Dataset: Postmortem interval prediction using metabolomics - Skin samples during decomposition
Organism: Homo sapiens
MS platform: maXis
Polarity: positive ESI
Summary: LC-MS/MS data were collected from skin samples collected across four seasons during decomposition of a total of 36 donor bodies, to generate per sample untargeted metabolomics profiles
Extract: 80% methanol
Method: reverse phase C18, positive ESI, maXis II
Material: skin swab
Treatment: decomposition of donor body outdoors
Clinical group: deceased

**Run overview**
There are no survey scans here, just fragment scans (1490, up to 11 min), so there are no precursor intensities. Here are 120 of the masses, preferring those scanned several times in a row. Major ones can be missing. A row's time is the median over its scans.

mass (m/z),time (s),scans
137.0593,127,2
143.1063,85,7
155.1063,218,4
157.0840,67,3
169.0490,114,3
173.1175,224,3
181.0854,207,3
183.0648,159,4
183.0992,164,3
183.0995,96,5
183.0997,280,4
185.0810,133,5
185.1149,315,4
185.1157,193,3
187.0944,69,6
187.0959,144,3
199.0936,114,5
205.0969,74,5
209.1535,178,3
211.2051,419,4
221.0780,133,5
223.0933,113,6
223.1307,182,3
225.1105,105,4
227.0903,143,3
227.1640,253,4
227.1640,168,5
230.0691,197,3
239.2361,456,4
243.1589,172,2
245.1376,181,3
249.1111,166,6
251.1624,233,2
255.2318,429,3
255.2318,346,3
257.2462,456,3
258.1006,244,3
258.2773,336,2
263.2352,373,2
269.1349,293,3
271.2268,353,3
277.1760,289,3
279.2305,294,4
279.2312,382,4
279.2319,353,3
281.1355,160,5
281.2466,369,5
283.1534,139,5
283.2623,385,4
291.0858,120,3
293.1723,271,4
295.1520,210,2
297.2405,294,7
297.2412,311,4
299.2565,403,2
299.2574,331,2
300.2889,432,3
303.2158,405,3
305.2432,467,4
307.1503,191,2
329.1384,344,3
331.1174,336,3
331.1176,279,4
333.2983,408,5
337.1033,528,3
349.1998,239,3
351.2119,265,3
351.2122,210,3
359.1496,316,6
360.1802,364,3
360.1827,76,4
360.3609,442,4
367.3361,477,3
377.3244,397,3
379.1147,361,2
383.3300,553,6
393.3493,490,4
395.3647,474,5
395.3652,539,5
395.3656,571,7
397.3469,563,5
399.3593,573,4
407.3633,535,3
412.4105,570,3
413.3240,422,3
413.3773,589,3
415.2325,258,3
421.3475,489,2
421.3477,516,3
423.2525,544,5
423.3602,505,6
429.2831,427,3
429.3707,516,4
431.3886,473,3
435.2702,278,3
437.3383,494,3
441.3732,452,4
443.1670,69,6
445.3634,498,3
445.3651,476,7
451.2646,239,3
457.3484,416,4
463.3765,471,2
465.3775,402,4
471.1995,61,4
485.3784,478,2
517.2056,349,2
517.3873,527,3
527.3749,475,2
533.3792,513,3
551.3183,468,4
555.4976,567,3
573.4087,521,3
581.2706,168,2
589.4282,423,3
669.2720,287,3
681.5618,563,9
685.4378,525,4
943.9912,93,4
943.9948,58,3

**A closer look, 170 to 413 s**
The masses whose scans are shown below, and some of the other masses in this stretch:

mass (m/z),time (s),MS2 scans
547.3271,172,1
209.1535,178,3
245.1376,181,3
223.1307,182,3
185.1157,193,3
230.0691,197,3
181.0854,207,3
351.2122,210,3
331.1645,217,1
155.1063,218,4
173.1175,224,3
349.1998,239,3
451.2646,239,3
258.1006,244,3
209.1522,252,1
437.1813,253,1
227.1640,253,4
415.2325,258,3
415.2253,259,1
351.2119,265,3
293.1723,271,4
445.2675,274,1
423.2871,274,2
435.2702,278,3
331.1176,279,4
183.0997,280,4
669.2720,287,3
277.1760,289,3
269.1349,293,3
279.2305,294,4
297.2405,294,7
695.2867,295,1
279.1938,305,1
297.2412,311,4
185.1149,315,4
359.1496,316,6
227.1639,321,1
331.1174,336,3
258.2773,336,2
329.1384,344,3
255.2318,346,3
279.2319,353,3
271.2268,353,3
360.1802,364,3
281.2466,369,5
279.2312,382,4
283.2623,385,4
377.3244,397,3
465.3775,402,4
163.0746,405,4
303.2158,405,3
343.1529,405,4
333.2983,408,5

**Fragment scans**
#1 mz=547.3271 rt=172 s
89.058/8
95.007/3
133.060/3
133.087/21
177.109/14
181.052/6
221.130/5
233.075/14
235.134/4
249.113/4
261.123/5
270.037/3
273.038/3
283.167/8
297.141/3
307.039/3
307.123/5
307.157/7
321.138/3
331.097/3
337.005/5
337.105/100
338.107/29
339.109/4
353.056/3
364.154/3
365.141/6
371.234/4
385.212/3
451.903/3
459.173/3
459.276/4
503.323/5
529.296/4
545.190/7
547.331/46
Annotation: Ion formula C24H51O13+; adduct and structure open. This scan alone may not settle the call. Some main peaks are unassigned, so the spectrum may be mixed.

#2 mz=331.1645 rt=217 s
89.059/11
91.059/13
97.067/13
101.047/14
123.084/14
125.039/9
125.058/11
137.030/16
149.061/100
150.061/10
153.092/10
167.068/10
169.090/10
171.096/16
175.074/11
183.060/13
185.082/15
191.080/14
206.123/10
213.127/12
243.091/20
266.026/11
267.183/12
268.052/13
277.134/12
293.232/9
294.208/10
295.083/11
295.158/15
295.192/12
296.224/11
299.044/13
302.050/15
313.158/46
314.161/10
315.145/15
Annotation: Ion formula probably C18H23N2O4+.
Annotated peaks: m/z 149.061 C9H9O2+ loss of C9H14N2O2; m/z 153.092 C9H13O2+ loss of C9H10N2O2; m/z 175.074 C11H11O2+ loss of C7H12N2O2; m/z 185.082 C9H13O4+ loss of C9H10N2; m/z 191.080 C10H11N2O2+ loss of C8H12O2; m/z 213.127 C15H17O+ loss of C3H6N2O3; m/z 243.091 C17H11N2+; m/z 277.134 C18H17N2O+ loss of 3 H2O; m/z 313.158 C18H21N2O3+ loss of H2O

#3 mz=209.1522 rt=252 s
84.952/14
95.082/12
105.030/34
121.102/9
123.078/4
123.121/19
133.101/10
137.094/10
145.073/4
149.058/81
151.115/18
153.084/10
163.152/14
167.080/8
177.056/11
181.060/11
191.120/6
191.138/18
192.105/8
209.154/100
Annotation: Ion formula probably C13H21O2+. Some main peaks are unassigned, so the spectrum may be mixed.

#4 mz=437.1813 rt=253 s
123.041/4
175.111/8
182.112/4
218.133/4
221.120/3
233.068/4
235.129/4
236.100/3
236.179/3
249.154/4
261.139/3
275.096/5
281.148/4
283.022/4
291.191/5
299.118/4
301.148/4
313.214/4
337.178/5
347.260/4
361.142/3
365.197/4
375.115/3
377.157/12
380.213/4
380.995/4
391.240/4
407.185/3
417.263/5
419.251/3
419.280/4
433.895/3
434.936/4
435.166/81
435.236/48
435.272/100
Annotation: Ion formula probably C20H30NaO9+.

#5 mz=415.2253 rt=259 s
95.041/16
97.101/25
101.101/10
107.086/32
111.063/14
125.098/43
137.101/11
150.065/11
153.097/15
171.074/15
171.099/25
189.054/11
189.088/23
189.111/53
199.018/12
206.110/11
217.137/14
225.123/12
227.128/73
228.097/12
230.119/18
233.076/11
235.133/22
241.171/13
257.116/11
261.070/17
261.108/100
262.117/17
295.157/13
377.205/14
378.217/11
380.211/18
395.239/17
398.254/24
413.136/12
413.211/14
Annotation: By mass alone: 125.098 C8H13O+, 107.086 C8H11+, 97.101 C7H13+.

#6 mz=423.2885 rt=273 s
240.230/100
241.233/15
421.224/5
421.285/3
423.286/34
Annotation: Likely CCCCCCCCCCCC(=O)NCCC[N+](C)(C)CC(O)CS(=O)(=O)[O-] or a close isomer (C20H42N2O5S, [M+H]+).
Annotated peaks: m/z 240.230 C15H30NO+ loss of C5H13NO4S; m/z 423.286 C20H43N2O5S+ precursor

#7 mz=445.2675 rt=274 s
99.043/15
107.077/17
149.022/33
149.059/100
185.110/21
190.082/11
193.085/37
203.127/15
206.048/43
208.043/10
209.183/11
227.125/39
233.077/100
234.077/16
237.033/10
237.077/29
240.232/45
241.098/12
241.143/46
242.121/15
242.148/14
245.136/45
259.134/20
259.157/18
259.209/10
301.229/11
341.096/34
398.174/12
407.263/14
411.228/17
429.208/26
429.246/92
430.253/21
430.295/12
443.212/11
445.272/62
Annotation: Elutes with scan 6, and together they fit one molecule, C20H42N2O5S, as [M+H]+ there and [M+Na]+ here. Likely CCCCCCCCCCCC(=O)NCCC[N+](C)(C)CC(O)CS(=O)(=O)[O-] or a close isomer (C20H42N2O5S, [M+Na]+). Another ion of the same compound would help confirm this.
Annotated peaks: m/z 203.127 C10H19O4+; m/z 227.125 C10H20NaO4+; m/z 240.232 C15H30NO+; m/z 259.157 C13H23O5+; m/z 259.209 C15H31OS+ loss of C5H11N2NaO4; m/z 445.272 C20H42N2NaO5S+ precursor

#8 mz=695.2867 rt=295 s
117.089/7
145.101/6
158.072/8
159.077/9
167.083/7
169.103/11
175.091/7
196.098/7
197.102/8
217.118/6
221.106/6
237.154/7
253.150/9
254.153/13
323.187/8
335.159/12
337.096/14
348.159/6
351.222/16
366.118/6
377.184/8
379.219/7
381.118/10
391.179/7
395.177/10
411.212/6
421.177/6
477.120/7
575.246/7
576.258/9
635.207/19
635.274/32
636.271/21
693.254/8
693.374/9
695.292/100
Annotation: Ion formula probably C32H48NaO15+.
Annotated peaks: m/z 145.101 C11H13+; m/z 159.077 C9H12NaO+; m/z 169.103 C13H13+; m/z 197.102 C7H17O6+; m/z 217.118 C12H18NaO2+; m/z 323.187 C18H27O5+; m/z 335.159 C20H24NaO3+; m/z 411.212 C23H32NaO5+; m/z 695.292 C32H48NaO15+ precursor

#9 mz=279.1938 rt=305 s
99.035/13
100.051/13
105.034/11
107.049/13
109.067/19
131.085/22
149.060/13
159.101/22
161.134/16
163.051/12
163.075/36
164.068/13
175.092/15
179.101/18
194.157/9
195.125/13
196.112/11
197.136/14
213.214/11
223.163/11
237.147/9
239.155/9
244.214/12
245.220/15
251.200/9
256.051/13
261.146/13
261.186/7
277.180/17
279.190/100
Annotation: Precursor loses CO to 251.200, C3H6 to 237.147. Formula candidates: C17H27O3+ 0.81. Assuming C17H27O3+: fragment formulas: 261.186 C17H25O2+, 251.200 C16H27O2+, 237.147 C14H21O3+, 163.075 C10H11O2+, 161.134 C12H17+, 159.101 C8H15O3+, 149.060 C9H9O2+, 131.085 C10H11+, 107.049 C7H7O+, 105.034 C7H5O+.

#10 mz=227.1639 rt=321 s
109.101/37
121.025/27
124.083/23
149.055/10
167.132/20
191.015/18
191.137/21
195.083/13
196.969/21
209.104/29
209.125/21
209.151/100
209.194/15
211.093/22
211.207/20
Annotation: Ion formula probably C13H23O3+. This spectrum alone may not be enough to confirm it.

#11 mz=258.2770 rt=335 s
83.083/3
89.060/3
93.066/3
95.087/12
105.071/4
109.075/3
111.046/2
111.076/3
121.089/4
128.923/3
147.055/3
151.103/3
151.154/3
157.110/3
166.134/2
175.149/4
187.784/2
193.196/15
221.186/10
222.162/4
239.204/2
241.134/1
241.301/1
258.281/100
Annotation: No annotation.

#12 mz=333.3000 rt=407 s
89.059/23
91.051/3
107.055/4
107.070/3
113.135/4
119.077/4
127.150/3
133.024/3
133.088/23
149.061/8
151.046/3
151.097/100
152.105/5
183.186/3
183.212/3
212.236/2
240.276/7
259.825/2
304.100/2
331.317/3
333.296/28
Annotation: Tentatively 2-[2-(2-tridecoxyethoxy)ethoxy]ethanol, CCCCCCCCCCCCCOCCOCCOCCO or a related isomer (C19H40O4, [M+H]+). Class: Organooxygen compounds.
Annotated peaks: m/z 151.097 C6H15O4+ loss of C13H26; m/z 333.296 C19H41O4+ precursor
Structure candidates for C19H40O4 [M+H]+, most likely first: 2-[2-(2-tridecoxyethoxy)ethoxy]ethanol, CCCCCCCCCCCCCOCCOCCOCCO, p=41%; not listed, p=59%

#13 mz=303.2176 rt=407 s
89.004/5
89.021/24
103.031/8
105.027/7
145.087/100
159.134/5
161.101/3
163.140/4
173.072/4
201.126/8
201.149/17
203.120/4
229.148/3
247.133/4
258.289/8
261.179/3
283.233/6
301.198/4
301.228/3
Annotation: Ion C16H31O5+, likely [M+H]+ of C16H30O5; structure open. This scan alone may not settle the call.
Annotated peaks: m/z 145.087 C7H13O3+ loss of C9H18O2; m/z 201.126 C14H17O+; m/z 201.149 C11H21O3+ loss of C5H10O2
Structure candidates for C16H30O5 [M+H]+, most likely first: dibutyl 2-butoxybutanedioate, CCCCOC(=O)CC(OCCCC)C(=O)OCCCC, p=25%; bis(2-methylpropyl) 2-(2-methylpropoxy)butanedioate, CC(C)COC(=O)CC(OCC(C)C)C(=O)OCC(C)C, p=6%; not listed, p=69%

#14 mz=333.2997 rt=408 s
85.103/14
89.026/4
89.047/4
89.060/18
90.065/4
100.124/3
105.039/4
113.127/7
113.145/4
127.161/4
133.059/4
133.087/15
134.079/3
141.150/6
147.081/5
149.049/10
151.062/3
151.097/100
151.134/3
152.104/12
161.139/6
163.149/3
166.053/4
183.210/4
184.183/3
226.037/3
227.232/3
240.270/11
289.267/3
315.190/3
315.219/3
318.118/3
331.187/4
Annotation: By mass alone: 161.139 C6H17N4O+, 89.060 C4H9O2+. Often a marker: 89.060 (polyethylene glycol unit); isomers are possible. Formula candidates: C19H41O4+ 0.16.

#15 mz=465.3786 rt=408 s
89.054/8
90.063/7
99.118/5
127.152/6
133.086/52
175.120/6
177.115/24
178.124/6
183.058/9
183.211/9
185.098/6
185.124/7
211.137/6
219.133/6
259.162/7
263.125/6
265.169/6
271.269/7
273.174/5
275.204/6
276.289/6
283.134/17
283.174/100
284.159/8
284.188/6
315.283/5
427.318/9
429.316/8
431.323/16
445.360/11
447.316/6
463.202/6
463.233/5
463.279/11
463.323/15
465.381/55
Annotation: Ion formula probably C25H53O7+.
Annotated peaks: m/z 99.118 C7H15+; m/z 183.211 C13H27+; m/z 283.174 C12H27O7+ loss of C13H26; m/z 465.381 C25H53O7+ precursor
Structure candidates for C25H52O7 [M+H]+, most likely first: CCCCCCCCCCCCCOCCOCCOCCOCCOCCOCCO, p=20%; CCCCCCCCC(CCCC)OCCOCCOCCOCCOCCOCCO, p=8%; CCCCCCCC(CCCCC)OCCOCCOCCOCCOCCOCCO, p=6%; CCCCCCC(CCCCC)COCCOCCOCCOCCOCCOCCO, p=4%; CCCCCCCCCCCCCCOCCOCCOCCOCCOCC(O)CO, p=4%; not listed, p=58%

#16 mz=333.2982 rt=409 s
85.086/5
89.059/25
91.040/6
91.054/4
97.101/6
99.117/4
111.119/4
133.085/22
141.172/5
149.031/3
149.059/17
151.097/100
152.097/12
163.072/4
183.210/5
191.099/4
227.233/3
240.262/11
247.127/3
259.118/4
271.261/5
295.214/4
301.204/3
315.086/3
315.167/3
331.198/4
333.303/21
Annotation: Tentatively 2-[2-(2-tridecoxyethoxy)ethoxy]ethanol, CCCCCCCCCCCCCOCCOCCOCCO or a related isomer (C19H40O4, [M+H]+).
Annotated peaks: m/z 91.040 C3H7O3+; m/z 91.054 C7H7+; m/z 97.101 C7H13+; m/z 99.117 C7H15+; m/z 151.097 C6H15O4+ loss of C13H26; m/z 183.210 C13H27+ loss of C6H14O4; m/z 271.261 C17H35O2+ loss of C2H6O2; m/z 333.303 C19H41O4+ precursor
Structure candidates for C19H40O4 [M+H]+, most likely first: 2-[2-(2-tridecoxyethoxy)ethoxy]ethanol, CCCCCCCCCCCCCOCCOCCOCCO, p=41%; not listed, p=59%

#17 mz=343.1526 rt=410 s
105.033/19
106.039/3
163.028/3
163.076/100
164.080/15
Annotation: Likely Di(propylene glycol) dibenzoate, CC(COCC(C)OC(=O)c1ccccc1)OC(=O)c1ccccc1 or a close isomer (C20H22O5, [M+H]+). This scan alone may not settle the call.
Annotated peaks: m/z 105.033 C7H5O+; m/z 163.076 C10H11O2+ loss of C10H12O3
Structure candidates for C20H22O5 [M+H]+, most likely first: Di(propylene glycol) dibenzoate, CC(COCC(C)OC(=O)c1ccccc1)OC(=O)c1ccccc1, p=42%; 2-(2-benzoyloxypropoxy)propyl benzoate, CC(COC(=O)c1ccccc1)OCC(C)OC(=O)c1ccccc1, p=6%; 3-(3-benzoyloxypropoxy)propyl benzoate, O=C(OCCCOCCCOC(=O)c1ccccc1)c1ccccc1, p=4%; not listed, p=48%

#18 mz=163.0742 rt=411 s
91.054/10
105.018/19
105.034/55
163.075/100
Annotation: Ion formula probably C10H11O2+. May be an in-source fragment.
Annotated peaks: m/z 91.054 C7H7+ loss of C3H4O2; m/z 105.034 C7H5O+ loss of C3H6O; m/z 163.075 C10H11O2+ precursor

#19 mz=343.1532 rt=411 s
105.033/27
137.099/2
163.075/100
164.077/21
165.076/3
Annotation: Tentatively Di(propylene glycol) dibenzoate, CC(COCC(C)OC(=O)c1ccccc1)OC(=O)c1ccccc1 (C20H22O5, [M+H]+).
Annotated peaks: m/z 105.033 C7H5O+; m/z 163.075 C10H11O2+ loss of C10H12O3
Structure candidates for C20H22O5 [M+H]+, most likely first: Di(propylene glycol) dibenzoate, CC(COCC(C)OC(=O)c1ccccc1)OC(=O)c1ccccc1, p=61%; 2-(2-benzoyloxypropoxy)propyl benzoate, CC(COC(=O)c1ccccc1)OCC(C)OC(=O)c1ccccc1, p=11%; 3-(3-benzoyloxypropoxy)propyl benzoate, O=C(OCCCOCCCOC(=O)c1ccccc1)c1ccccc1, p=10%; 2-(1-benzoyloxypropan-2-yloxy)propyl benzoate, CC(COC(=O)c1ccccc1)OC(C)COC(=O)c1ccccc1, p=9%; not listed, p=9%

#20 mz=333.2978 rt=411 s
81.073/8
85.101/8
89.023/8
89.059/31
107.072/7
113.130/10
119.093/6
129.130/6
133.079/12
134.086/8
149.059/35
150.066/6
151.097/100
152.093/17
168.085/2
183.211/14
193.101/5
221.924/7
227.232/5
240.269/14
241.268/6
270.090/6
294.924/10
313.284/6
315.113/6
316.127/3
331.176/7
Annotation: Ion C19H41O4+, likely [M+H]+ of C19H40O4; structure open.
Annotated peaks: m/z 85.101 C6H13+; m/z 89.023 C3H5O3+; m/z 151.097 C6H15O4+ loss of C13H26; m/z 183.211 C13H27+ loss of C6H14O4
Structure candidates for C19H40O4 [M+H]+, most likely first: 2-[2-(2-tridecoxyethoxy)ethoxy]ethanol, CCCCCCCCCCCCCOCCOCCOCCO, p=41%; 2-[2-(2-tridecan-5-yloxyethoxy)ethoxy]ethanol, CCCCCCCCC(CCCC)OCCOCCOCCO, p=5%; 2-[2-(2-tridecan-6-yloxyethoxy)ethoxy]ethanol, CCCCCCCC(CCCCC)OCCOCCOCCO, p=4%; 2-[2-[2-(2-pentyloctoxy)ethoxy]ethoxy]ethanol, CCCCCCC(CCCCC)COCCOCCOCCO, p=4%; not listed, p=46%

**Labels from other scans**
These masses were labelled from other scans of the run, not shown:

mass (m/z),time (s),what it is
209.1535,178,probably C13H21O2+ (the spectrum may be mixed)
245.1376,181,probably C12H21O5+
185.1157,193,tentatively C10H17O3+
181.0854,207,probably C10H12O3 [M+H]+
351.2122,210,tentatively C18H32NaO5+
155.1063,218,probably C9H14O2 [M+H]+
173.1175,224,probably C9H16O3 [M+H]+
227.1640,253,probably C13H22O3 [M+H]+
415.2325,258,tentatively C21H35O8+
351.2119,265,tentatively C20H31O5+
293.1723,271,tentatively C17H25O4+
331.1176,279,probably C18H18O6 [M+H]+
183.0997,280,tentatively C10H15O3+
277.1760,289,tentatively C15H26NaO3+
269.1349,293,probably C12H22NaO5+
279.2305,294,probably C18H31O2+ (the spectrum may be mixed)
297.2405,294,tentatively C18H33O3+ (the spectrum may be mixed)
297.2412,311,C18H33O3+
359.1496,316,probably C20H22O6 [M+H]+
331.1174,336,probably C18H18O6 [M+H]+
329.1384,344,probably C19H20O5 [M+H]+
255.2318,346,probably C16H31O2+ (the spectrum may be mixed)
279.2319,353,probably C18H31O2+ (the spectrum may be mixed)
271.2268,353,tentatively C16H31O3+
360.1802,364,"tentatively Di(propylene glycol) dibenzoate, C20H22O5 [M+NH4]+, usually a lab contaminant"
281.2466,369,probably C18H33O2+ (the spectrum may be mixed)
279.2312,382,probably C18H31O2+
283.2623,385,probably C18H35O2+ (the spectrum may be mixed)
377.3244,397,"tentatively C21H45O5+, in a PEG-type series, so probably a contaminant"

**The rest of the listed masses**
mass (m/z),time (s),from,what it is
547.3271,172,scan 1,probably C24H51O13+ (the spectrum may be mixed)
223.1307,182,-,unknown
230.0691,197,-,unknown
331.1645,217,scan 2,tentatively C18H23N2O4+
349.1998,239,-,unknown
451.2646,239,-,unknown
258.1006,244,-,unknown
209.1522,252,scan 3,tentatively C13H21O2+ (the spectrum may be mixed)
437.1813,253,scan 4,tentatively C20H30NaO9+
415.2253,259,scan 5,unknown
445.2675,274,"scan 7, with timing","probably [M+Na]+ of the molecule that gives 423.2871 (C20H42N2O5S), usually a lab contaminant"
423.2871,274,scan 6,"likely CCCCCCCCCCCC(=O)NCCC[N+](C)(C)CC(O)CS(=O)(=O)[O-] or an isomer, C20H42N2O5S [M+H]+, usually a lab contaminant"
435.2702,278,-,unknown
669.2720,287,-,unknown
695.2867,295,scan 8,tentatively C32H48NaO15+
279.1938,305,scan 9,unknown
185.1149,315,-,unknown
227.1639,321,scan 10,tentatively C13H23O3+
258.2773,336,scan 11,unknown
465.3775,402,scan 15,"tentatively C25H53O7+, in a PEG-type series, so probably a contaminant"
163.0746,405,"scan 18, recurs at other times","tentatively C10H11O2+ (perhaps background, or a peak's tail)"
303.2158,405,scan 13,probably C16H30O5 [M+H]+
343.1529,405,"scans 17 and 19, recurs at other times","likely Di(propylene glycol) dibenzoate or an isomer, C20H22O5 [M+H]+, usually a lab contaminant (perhaps background, or a peak's tail)"
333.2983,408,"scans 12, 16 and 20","tentatively 2-[2-(2-tridecoxyethoxy)ethoxy]ethanol or an isomer, C19H40O4 [M+H]+, usually a lab contaminant"

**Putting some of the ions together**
- At 274 s, 2 masses probably come from one molecule, likely CCCCCCCCCCCC(=O)NCCC[N+](C)(C)CC(O)CS(=O)(=O)[O-] or an isomer (C20H42N2O5S), usually a lab contaminant: 423.2871 [M+H]+ and 445.2675 [M+Na]+.